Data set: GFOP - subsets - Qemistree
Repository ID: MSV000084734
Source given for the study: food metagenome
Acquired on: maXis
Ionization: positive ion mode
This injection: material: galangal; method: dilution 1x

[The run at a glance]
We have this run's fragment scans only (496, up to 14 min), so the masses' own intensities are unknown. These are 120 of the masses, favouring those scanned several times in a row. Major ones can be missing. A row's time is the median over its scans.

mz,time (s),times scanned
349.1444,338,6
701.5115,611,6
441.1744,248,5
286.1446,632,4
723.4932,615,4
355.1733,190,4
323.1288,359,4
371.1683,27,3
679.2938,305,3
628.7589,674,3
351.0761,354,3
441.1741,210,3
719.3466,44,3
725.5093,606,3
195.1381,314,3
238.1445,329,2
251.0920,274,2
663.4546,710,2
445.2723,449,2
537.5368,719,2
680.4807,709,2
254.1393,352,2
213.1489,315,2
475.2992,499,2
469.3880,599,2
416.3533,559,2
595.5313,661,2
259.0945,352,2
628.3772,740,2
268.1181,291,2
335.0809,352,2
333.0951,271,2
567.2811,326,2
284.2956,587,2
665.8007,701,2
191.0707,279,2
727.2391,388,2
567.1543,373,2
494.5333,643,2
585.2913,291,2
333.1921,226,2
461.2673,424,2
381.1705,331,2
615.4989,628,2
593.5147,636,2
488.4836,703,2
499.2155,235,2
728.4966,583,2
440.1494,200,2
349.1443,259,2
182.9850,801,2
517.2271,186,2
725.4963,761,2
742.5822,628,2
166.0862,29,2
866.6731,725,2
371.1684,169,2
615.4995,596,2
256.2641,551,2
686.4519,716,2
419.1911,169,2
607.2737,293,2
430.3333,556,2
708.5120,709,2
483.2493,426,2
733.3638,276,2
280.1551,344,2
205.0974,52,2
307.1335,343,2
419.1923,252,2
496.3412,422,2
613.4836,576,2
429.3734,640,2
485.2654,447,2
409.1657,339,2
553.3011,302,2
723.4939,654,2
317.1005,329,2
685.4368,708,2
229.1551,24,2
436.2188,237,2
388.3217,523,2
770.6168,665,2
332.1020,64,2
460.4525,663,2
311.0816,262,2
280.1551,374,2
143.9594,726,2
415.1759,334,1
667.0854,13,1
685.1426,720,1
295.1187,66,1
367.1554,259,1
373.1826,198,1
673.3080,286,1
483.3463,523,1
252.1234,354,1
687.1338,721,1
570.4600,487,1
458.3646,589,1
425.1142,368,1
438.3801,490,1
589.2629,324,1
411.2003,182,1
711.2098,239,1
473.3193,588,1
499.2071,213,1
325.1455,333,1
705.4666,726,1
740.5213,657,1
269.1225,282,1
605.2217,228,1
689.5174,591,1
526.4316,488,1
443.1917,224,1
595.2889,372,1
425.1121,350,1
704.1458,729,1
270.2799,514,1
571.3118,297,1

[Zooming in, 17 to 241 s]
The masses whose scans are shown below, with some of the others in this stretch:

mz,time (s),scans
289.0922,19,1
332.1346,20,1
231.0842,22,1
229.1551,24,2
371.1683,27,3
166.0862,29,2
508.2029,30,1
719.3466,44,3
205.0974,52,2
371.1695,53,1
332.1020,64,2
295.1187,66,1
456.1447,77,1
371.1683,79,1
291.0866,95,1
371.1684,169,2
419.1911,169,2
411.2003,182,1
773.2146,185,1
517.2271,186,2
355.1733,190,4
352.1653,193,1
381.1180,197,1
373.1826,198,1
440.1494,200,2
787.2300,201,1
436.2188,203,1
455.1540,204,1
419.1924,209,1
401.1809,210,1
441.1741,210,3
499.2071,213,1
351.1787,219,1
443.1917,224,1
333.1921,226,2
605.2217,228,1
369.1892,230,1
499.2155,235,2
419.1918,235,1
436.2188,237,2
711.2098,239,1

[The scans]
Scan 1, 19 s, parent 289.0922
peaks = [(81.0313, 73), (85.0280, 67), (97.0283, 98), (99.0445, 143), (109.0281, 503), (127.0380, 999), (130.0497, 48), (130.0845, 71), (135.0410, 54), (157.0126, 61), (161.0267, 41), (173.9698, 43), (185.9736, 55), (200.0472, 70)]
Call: Ion formula C12H17O8+; adduct and structure open. Estimated probability 1.00.
Peaks:
  85.0280 C4H5O2+
  97.0283 C5H5O2+
  99.0445 C5H7O2+
  109.0281 C6H5O2+
  127.0380 C6H7O3+
  157.0126 C6H5O5+

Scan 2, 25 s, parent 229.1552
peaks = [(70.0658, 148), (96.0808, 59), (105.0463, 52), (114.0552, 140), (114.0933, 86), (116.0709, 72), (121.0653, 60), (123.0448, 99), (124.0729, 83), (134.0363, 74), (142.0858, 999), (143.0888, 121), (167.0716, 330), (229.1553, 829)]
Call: Tentatively Tmap, CC(C(=O)N1CCCC1C(=O)[O-])[N+](C)(C)C (C11H21N2O3, [M]+). Estimated probability 0.65.
Structure candidates, most likely first:
  Tmap, CC(C(=O)N1CCCC1C(=O)[O-])[N+](C)(C)C as [M]+ (0.65)
  C[N+](C)(C)CCC(=O)N1CCCC1C(=O)O as [M]+ (in silico) (0.03)
  none of these (0.32)
Peaks:
  70.0658 C4H8N+
  96.0808 C6H10N+
  114.0552 C5H8NO2+
  116.0709 C5H10NO2+
  121.0653 C8H9O+
  123.0448 C7H7O2+
  142.0858 C7H12NO2+ (loss of C4H9NO)
  229.1553 precursor

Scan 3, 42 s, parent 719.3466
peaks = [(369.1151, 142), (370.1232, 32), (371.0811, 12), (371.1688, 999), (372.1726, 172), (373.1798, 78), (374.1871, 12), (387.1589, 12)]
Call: Tentative formulas, best first: C32H56NaO16+ 0.16. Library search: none.

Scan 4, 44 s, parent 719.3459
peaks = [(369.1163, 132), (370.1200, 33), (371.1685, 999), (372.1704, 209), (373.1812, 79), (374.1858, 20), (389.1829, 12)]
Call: Tentative formulas, best first: C29H55N2O18+ 0.08. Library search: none.

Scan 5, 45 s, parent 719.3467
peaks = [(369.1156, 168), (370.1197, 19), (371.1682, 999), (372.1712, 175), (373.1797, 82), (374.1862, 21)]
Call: Tentative formulas, best first: C32H56NaO16+ 0.13. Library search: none.

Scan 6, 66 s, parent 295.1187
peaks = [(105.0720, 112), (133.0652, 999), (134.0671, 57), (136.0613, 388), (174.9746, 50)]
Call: Mass differences fit C6H10O5 to 133.0652. Small ions: 136.0613 C5H6N5+. No formula scored well. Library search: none.

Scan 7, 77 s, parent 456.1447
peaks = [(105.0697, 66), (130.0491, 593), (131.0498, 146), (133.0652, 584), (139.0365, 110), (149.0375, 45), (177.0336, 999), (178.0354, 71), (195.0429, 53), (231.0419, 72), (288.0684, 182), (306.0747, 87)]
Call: Small ions: 130.0491 C5H8NO3+, 105.0697 C8H9+. No formula scored well. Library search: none.

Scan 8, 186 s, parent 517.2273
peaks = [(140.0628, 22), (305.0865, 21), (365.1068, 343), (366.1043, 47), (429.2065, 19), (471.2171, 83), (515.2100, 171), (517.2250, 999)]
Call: Ion C22H38NaO12+, likely [M+Na]+ of C22H38O12; structure open. Estimated probability 0.97.
Peaks:
  305.0865 C12H17O9+
  365.1068 C14H21O11+
  517.2250 precursor

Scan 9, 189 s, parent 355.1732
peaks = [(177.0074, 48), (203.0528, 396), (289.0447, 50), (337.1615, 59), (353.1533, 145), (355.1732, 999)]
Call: Ion C16H28NaO7+, likely [M+Na]+ of C16H28O7; structure open. Estimated probability 0.74.
Structure candidates for C16H28O7 [M+Na]+, most likely first:
  CC(C)C1(OC2OC(CO)C(O)C(O)C2O)CC=C(CO)CC1 (0.25)
  p-Menth-1-ene-4,6-diol 4-glucoside, CC1=CCC(OC2OC(CO)C(O)C(O)C2O)(C(C)C)CC1O (0.06)
  6Z-8-Hydroxygeraniol 8-O-glucoside, CC(=CCCC(C)=CCOC1OC(CO)C(O)C(O)C1O)CO (0.06)
  C=CC(C)(CCC=C(C)CO)OC1OC(CO)C(O)C(O)C1O (0.05)
  none of these (0.58)
Peaks:
  203.0528 C6H12NaO6+
  337.1615 C16H26NaO6+ (loss of H2O)
  355.1732 precursor

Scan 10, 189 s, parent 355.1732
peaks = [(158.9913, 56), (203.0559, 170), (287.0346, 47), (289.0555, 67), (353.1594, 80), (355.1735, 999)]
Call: Tentative composition C16H28NaO7+. A better scan would help confirm this.

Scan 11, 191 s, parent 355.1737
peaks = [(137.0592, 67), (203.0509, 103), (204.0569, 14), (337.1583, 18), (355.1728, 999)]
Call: Tentative composition C16H28NaO7+. A better scan would help confirm this.

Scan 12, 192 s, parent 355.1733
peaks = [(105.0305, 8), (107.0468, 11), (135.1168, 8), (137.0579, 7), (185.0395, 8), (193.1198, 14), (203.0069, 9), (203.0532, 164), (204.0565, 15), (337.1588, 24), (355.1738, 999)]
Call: Tentative composition C16H28NaO7+. Estimated probability 0.76.
Structure candidates for C16H28O7 [M+Na]+, most likely first:
  p-Menth-1-ene-4,6-diol 4-glucoside, CC1=CCC(OC2OC(CO)C(O)C(O)C2O)(C(C)C)CC1O (0.04)
  CC(C)C1(OC2OC(CO)C(O)C(O)C2O)CC=C(CO)CC1 (0.04)
  6Z-8-Hydroxygeraniol 8-O-glucoside, CC(=CCCC(C)=CCOC1OC(CO)C(O)C(O)C1O)CO (0.03)
  none of these (0.89)
Peaks:
  105.0305 C5H6NaO+
  107.0468 C5H8NaO+
  135.1168 C10H15+
  137.0579 C6H10NaO2+
  193.1198 C10H18NaO2+
  203.0532 C6H12NaO6+
  355.1738 precursor

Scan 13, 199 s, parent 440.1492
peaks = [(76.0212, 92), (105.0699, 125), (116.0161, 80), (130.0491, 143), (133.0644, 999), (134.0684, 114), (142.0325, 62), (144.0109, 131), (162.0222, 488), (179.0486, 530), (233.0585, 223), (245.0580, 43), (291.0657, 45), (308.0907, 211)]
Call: Ion C19H26N3O7S+, likely [M+H]+ of C19H25N3O7S; structure open. Estimated probability 0.99. Class: Carboxylic acids and derivatives.
Structure candidates for C19H25N3O7S [M+H]+, most likely first:
  O=C(O)CNC(=O)C(CS)NC(=O)CCC(NCC=Cc1ccc(O)cc1)C(=O)O (in silico) (0.18)
  NC(CCC(=O)NC(CSC(CC=O)c1ccccc1)C(=O)NCC(=O)O)C(=O)O (0.13)
  NC(CCC(=O)NC(CSCC=Cc1ccc(O)cc1)C(=O)NCC(=O)O)C(=O)O (0.09)
  none of these (0.60)
Peaks:
  76.0212 C2H6NS+
  105.0699 C8H9+
  116.0161 C4H6NOS+
  130.0491 C5H8NO3+
  133.0644 C9H9O+
  142.0325 C6H8NOS+
  144.0109 C5H6NO2S+
  162.0222 C5H8NO3S+
  245.0580 C9H13N2O4S+
  291.0657 C18H11O4+

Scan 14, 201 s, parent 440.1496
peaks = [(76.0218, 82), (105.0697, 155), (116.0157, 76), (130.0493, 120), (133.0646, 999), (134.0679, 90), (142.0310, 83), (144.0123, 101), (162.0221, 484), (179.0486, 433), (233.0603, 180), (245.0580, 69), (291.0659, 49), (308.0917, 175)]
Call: Ion C19H26N3O7S+, likely [M+H]+ of C19H25N3O7S; structure open. Estimated probability 0.99. Class: Carboxylic acids and derivatives.
Structure candidates for C19H25N3O7S [M+H]+, most likely first:
  O=C(O)CNC(=O)C(CS)NC(=O)CCC(NCC=Cc1ccc(O)cc1)C(=O)O (in silico) (0.18)
  NC(CCC(=O)NC(CSC(CC=O)c1ccccc1)C(=O)NCC(=O)O)C(=O)O (0.13)
  NC(CCC(=O)NC(CSCC=Cc1ccc(O)cc1)C(=O)NCC(=O)O)C(=O)O (0.09)
  none of these (0.60)
Peaks:
  76.0218 C2H6NS+
  105.0697 C8H9+
  116.0157 C4H6NOS+
  130.0493 C5H8NO3+
  133.0646 C9H9O+
  142.0310 C6H8NOS+
  162.0221 C5H8NO3S+
  233.0603 C16H9O2+
  245.0580 C9H13N2O4S+
  291.0659 C18H11O4+

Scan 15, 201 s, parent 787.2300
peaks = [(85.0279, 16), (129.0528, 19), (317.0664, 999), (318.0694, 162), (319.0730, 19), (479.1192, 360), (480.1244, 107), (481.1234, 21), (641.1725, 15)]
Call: Ion formula C34H43O21+; adduct and structure open.

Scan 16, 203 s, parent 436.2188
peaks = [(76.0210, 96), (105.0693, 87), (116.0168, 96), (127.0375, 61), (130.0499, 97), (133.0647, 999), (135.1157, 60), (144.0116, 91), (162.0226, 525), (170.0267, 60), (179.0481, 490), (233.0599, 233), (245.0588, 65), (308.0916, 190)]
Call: Small ions: 130.0499 C5H8NO3+, 105.0693 C8H9+. No formula scored well. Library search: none.

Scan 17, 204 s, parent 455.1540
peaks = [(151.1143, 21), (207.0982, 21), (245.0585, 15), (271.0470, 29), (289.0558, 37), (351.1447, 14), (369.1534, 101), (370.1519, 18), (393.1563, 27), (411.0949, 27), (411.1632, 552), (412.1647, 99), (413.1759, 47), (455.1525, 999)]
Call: Mass differences fit CO2 to 411.1632, C3H2O3 to 369.1534. No formula scored well. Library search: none.

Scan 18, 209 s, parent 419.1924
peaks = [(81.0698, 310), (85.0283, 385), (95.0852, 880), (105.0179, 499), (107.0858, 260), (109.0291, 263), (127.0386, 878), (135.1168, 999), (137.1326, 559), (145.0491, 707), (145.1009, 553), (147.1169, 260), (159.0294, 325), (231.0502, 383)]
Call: Ion C19H31O10+, likely [M+H]+ of C19H30O10; structure open. Estimated probability 0.71.
Structure candidates for C19H30O10 [M+H]+, most likely first:
  CC(C)C1=CC(OC2OC(COC(=O)CC(=O)O)C(O)C(O)C2O)C(C)(O)CC1 (0.13)
  CC(C)C1=C(OC2OC(COC(=O)CC(=O)O)C(O)C(O)C2O)CC(C)(O)CC1 (0.05)
  none of these (0.82)
Peaks:
  81.0698 C6H9+
  85.0283 C4H5O2+
  95.0852 C7H11+
  105.0179 C3H5O4+
  107.0858 C8H11+
  109.0291 C6H5O2+
  127.0386 C6H7O3+
  135.1168 C10H15+
  137.1326 C10H17+
  145.0491 C6H9O4+
  145.1009 C11H13+
  147.1169 C11H15+
  159.0294 C6H7O5+
  231.0502 C9H11O7+

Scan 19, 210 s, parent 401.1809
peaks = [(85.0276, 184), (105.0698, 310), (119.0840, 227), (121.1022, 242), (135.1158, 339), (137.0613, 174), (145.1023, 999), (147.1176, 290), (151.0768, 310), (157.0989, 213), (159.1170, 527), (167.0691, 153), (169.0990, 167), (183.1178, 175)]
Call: Tentative composition C19H29O9+.

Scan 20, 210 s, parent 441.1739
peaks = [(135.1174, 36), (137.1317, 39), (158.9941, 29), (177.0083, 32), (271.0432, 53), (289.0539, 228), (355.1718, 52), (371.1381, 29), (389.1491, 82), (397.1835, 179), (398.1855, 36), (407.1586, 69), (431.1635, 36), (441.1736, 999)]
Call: Elutes with scan 18, and together they fit one molecule, C19H30O10, as [M+H]+ there and [M+Na]+ here. That would make the ion C19H30NaO10+.
Peaks:
  135.1174 C10H15+
  137.1317 C10H17+
  289.0539 C11H13O9+
  355.1718 C16H28NaO7+ (loss of C3H2O3)
  397.1835 C18H30NaO8+ (loss of CO2)
  441.1736 precursor

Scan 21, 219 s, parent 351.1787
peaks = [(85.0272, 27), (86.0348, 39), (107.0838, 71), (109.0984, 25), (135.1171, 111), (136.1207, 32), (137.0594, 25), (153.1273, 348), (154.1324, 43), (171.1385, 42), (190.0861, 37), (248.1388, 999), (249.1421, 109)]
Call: Small ions: 153.1273 C10H17O+, 135.1171 C10H15+. No formula scored well. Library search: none.

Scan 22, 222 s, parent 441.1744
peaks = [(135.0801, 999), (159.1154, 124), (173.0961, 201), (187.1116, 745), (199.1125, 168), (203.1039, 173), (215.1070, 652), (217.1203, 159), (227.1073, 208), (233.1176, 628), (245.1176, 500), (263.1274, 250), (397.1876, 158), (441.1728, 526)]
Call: This mass peaks at the same time as that of scan 18, and together they fit one molecule, C19H30O10, as [M+H]+ there and [M+Na]+ here. That would make the ion C19H30NaO10+.
Peaks:
  135.0801 C9H11O+
  173.0961 C12H13O+
  187.1116 C13H15O+
  203.1039 C11H16NaO2+
  215.1070 C14H15O2+
  217.1203 C12H18NaO2+
  227.1073 C15H15O2+
  233.1176 C14H17O3+
  263.1274 C15H19O4+
  441.1728 precursor

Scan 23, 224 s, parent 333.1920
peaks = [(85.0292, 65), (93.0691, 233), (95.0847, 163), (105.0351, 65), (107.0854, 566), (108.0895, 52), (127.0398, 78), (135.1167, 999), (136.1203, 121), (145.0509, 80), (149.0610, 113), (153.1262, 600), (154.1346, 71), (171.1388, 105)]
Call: Mass differences fit C6H10O5 to 171.1388. Small ions: 145.0509 C7H5N4+, 135.1167 C10H15+, 107.0854 C8H11+, 93.0691 C7H9+. No formula scored well. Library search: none.

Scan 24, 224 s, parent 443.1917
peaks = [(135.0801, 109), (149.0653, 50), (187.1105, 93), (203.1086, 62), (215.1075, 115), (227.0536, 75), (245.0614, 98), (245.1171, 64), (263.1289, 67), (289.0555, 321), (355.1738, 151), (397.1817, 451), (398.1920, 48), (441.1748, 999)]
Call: Ion formula C21H31O10+; adduct and structure open. A better scan would help confirm this.

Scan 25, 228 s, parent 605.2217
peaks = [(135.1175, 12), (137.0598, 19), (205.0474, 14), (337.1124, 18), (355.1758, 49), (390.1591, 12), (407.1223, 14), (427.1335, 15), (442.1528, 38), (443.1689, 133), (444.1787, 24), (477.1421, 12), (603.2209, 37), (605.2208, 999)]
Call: Tentative composition C28H38NaO13+. Estimated probability 0.75.
Structure candidates for C28H38O13 [M+Na]+, most likely first:
  Tortoside B (Manglieside E), COc1cc(C2OCC(Cc3cc(OC)c(OC4OC(CO)C(O)C(O)C4O)c(OC)c3)C2CO)cc(OC)c1O (0.13)
  5,5'-Dimethoxylariciresinol 4-O-glucoside, COc1cc(CC2COC(c3cc(OC)c(OC4OC(CO)C(O)C(O)C4O)c(OC)c3)C2CO)cc(OC)c1O (0.13)
  COc1cc(C2CC(CO)C(Cc3cc(OC)c(OC4OC(CO)C(O)C(O)C4O)c(OC)c3)O2)cc(OC)c1O (0.08)
  COc1cc(C2c3cc(OC)c(OC4OC(CO)C(O)C(O)C4O)c(OC)c3CC(CO)C2CO)cc(OC)c1O (0.04)
  none of these (0.62)
Peaks:
  135.1175 C10H15+
  137.0598 C8H9O2+
  205.0474 C9H10NaO4+
  337.1124 C13H21O10+
  355.1758 C18H27O7+
  443.1689 C24H27O8+
  444.1787 C24H28O8+•
  605.2208 precursor

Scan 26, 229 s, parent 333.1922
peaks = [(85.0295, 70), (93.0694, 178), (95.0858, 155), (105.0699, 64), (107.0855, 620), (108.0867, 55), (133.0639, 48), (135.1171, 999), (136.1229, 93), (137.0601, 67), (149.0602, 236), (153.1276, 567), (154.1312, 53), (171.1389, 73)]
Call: Ion C16H29O7+, likely [M+H]+ of C16H28O7; structure open. Estimated probability 0.89. Class: Prenol lipids.
Peaks:
  93.0694 C7H9+
  95.0858 C7H11+
  105.0699 C8H9+
  107.0855 C8H11+
  133.0639 C9H9O+
  135.1171 C10H15+
  137.0601 C8H9O2+
  149.0602 C9H9O2+
  153.1276 C10H17O+

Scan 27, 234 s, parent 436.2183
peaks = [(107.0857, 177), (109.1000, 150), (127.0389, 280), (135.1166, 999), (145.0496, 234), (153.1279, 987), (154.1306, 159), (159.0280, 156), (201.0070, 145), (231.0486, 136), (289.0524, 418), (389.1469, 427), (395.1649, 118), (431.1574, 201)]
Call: Ion C19H34NO10+, likely [M+NH4]+ of C19H30O10; structure open. Estimated probability 0.88.
Structure candidates for C19H30O10 [M+NH4]+, most likely first:
  CC(C)C1=C(OC2OC(COC(=O)CC(=O)O)C(O)C(O)C2O)CC(C)(O)CC1 (0.10)
  CC(C)C1=CC(OC2OC(COC(=O)CC(=O)O)C(O)C(O)C2O)C(C)(O)CC1 (0.09)
  none of these (0.81)
Peaks:
  107.0857 C8H11+
  109.1000 C8H13+
  127.0389 C6H7O3+
  135.1166 C10H15+
  145.0496 C6H9O4+
  153.1279 C10H17O+
  159.0280 C6H7O5+
  231.0486 C9H11O7+

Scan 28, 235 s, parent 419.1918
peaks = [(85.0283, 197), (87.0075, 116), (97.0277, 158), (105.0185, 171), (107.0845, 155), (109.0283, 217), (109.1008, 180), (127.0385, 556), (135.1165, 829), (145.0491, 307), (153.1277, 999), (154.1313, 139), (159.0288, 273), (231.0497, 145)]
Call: Comes out with scan 27, and the two masses fit one molecule, C19H30O10, as [M+NH4]+ there and [M+H]+ here. That would make the ion C19H31O10+.
Structure candidates for C19H30O10 [M+H]+, most likely first:
  CC(C)C1=CC(OC2OC(COC(=O)CC(=O)O)C(O)C(O)C2O)C(C)(O)CC1 (0.13)
  CC(C)C1=C(OC2OC(COC(=O)CC(=O)O)C(O)C(O)C2O)CC(C)(O)CC1 (0.05)
  none of these (0.82)
Peaks:
  85.0283 C4H5O2+
  87.0075 C3H3O3+
  97.0277 C5H5O2+
  105.0185 C3H5O4+
  107.0845 C8H11+
  109.0283 C6H5O2+
  109.1008 C8H13+
  127.0385 C6H7O3+
  135.1165 C10H15+
  145.0491 C6H9O4+
  153.1277 C10H17O+
  159.0288 C6H7O5+
  231.0497 C9H11O7+

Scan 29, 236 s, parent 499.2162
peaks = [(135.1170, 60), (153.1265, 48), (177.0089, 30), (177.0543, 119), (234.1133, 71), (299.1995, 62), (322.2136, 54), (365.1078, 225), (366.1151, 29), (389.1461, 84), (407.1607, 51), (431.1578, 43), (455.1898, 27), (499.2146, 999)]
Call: Ion C22H36NaO11+, likely [M+Na]+ of C22H36O11; structure open. A better scan would help confirm this. Estimated probability 0.82.
Peaks:
  135.1170 C10H15+
  153.1265 C10H17O+
  177.0543 C10H9O3+
  299.1995 C20H27O2+
  322.2136 C19H30O4+•
  365.1078 C14H21O11+
  366.1151 C14H22O11+•
  499.2146 precursor

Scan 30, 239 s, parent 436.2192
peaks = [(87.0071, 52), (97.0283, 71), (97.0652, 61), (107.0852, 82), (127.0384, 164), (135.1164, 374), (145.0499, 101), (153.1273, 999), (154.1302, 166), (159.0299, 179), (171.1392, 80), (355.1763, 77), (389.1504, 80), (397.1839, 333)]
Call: Ion C19H34NO10+, likely [M+NH4]+ of C19H30O10; structure open. A better scan would help confirm this. Estimated probability 0.81.
Structure candidates for C19H30O10 [M+NH4]+, most likely first:
  CC(C)C1=C(OC2OC(COC(=O)CC(=O)O)C(O)C(O)C2O)CC(C)(O)CC1 (0.08)
  CC(C)C1=CC(OC2OC(COC(=O)CC(=O)O)C(O)C(O)C2O)C(C)(O)CC1 (0.07)
  none of these (0.85)
Peaks:
  87.0071 C3H3O3+
  97.0283 C5H5O2+
  97.0652 C6H9O+
  107.0852 C8H11+
  127.0384 C6H7O3+
  135.1164 C10H15+
  145.0499 C6H9O4+
  153.1273 C10H17O+

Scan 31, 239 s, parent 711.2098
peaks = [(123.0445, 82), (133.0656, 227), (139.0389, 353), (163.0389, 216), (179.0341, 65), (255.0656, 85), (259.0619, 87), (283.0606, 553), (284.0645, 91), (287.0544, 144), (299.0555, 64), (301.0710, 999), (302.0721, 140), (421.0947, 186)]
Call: Small ions: 139.0389 C7H7O3+, 123.0445 C7H7O2+. No formula scored well. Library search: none.

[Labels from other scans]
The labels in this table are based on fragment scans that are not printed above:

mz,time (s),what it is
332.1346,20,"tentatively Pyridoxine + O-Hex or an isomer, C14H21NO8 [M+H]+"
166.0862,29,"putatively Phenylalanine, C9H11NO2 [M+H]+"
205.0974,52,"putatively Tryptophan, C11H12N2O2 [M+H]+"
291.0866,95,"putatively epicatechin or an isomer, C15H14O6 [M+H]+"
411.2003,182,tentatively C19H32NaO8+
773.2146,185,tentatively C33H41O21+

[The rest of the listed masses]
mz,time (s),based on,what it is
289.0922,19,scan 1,C12H17O8+
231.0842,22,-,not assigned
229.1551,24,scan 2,"tentatively Tmap, C11H21N2O3 [M]+"
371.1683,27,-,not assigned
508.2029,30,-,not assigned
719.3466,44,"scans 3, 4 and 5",not assigned
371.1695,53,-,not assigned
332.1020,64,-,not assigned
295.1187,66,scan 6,not assigned
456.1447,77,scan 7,not assigned
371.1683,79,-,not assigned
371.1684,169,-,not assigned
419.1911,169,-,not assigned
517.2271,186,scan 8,probably C22H38O12 [M+Na]+
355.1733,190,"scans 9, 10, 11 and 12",probably C16H28O7 [M+Na]+
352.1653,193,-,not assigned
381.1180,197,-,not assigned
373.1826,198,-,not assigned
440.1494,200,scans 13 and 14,probably C19H25N3O7S [M+H]+
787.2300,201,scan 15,probably C34H43O21+
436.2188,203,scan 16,not assigned
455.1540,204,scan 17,not assigned
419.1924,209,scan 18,probably C19H30O10 [M+H]+
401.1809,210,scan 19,tentatively C19H29O9+
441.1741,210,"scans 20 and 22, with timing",probably [M+Na]+ of the molecule that gives 419.1924 (C19H30O10)
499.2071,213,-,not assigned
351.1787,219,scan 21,not assigned
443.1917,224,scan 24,probably C21H31O10+
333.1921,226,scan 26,probably C16H28O7 [M+H]+
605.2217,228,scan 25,tentatively C28H38NaO13+
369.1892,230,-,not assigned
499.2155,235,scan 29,probably C22H36O11 [M+Na]+
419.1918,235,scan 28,probably C19H30O10 [M+H]+
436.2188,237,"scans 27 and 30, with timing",probably [M+NH4]+ of the molecule that gives 419.1918 (C19H30O10)
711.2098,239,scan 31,not assigned

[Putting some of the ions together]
- At 209 s, 2 masses probably come from one molecule, C19H30O10: 419.1924 [M+H]+ and 441.1741 [M+Na]+.
- At 235 s, 2 masses probably come from one molecule, C19H30O10: 419.1918 [M+H]+ and 436.2188 [M+NH4]+.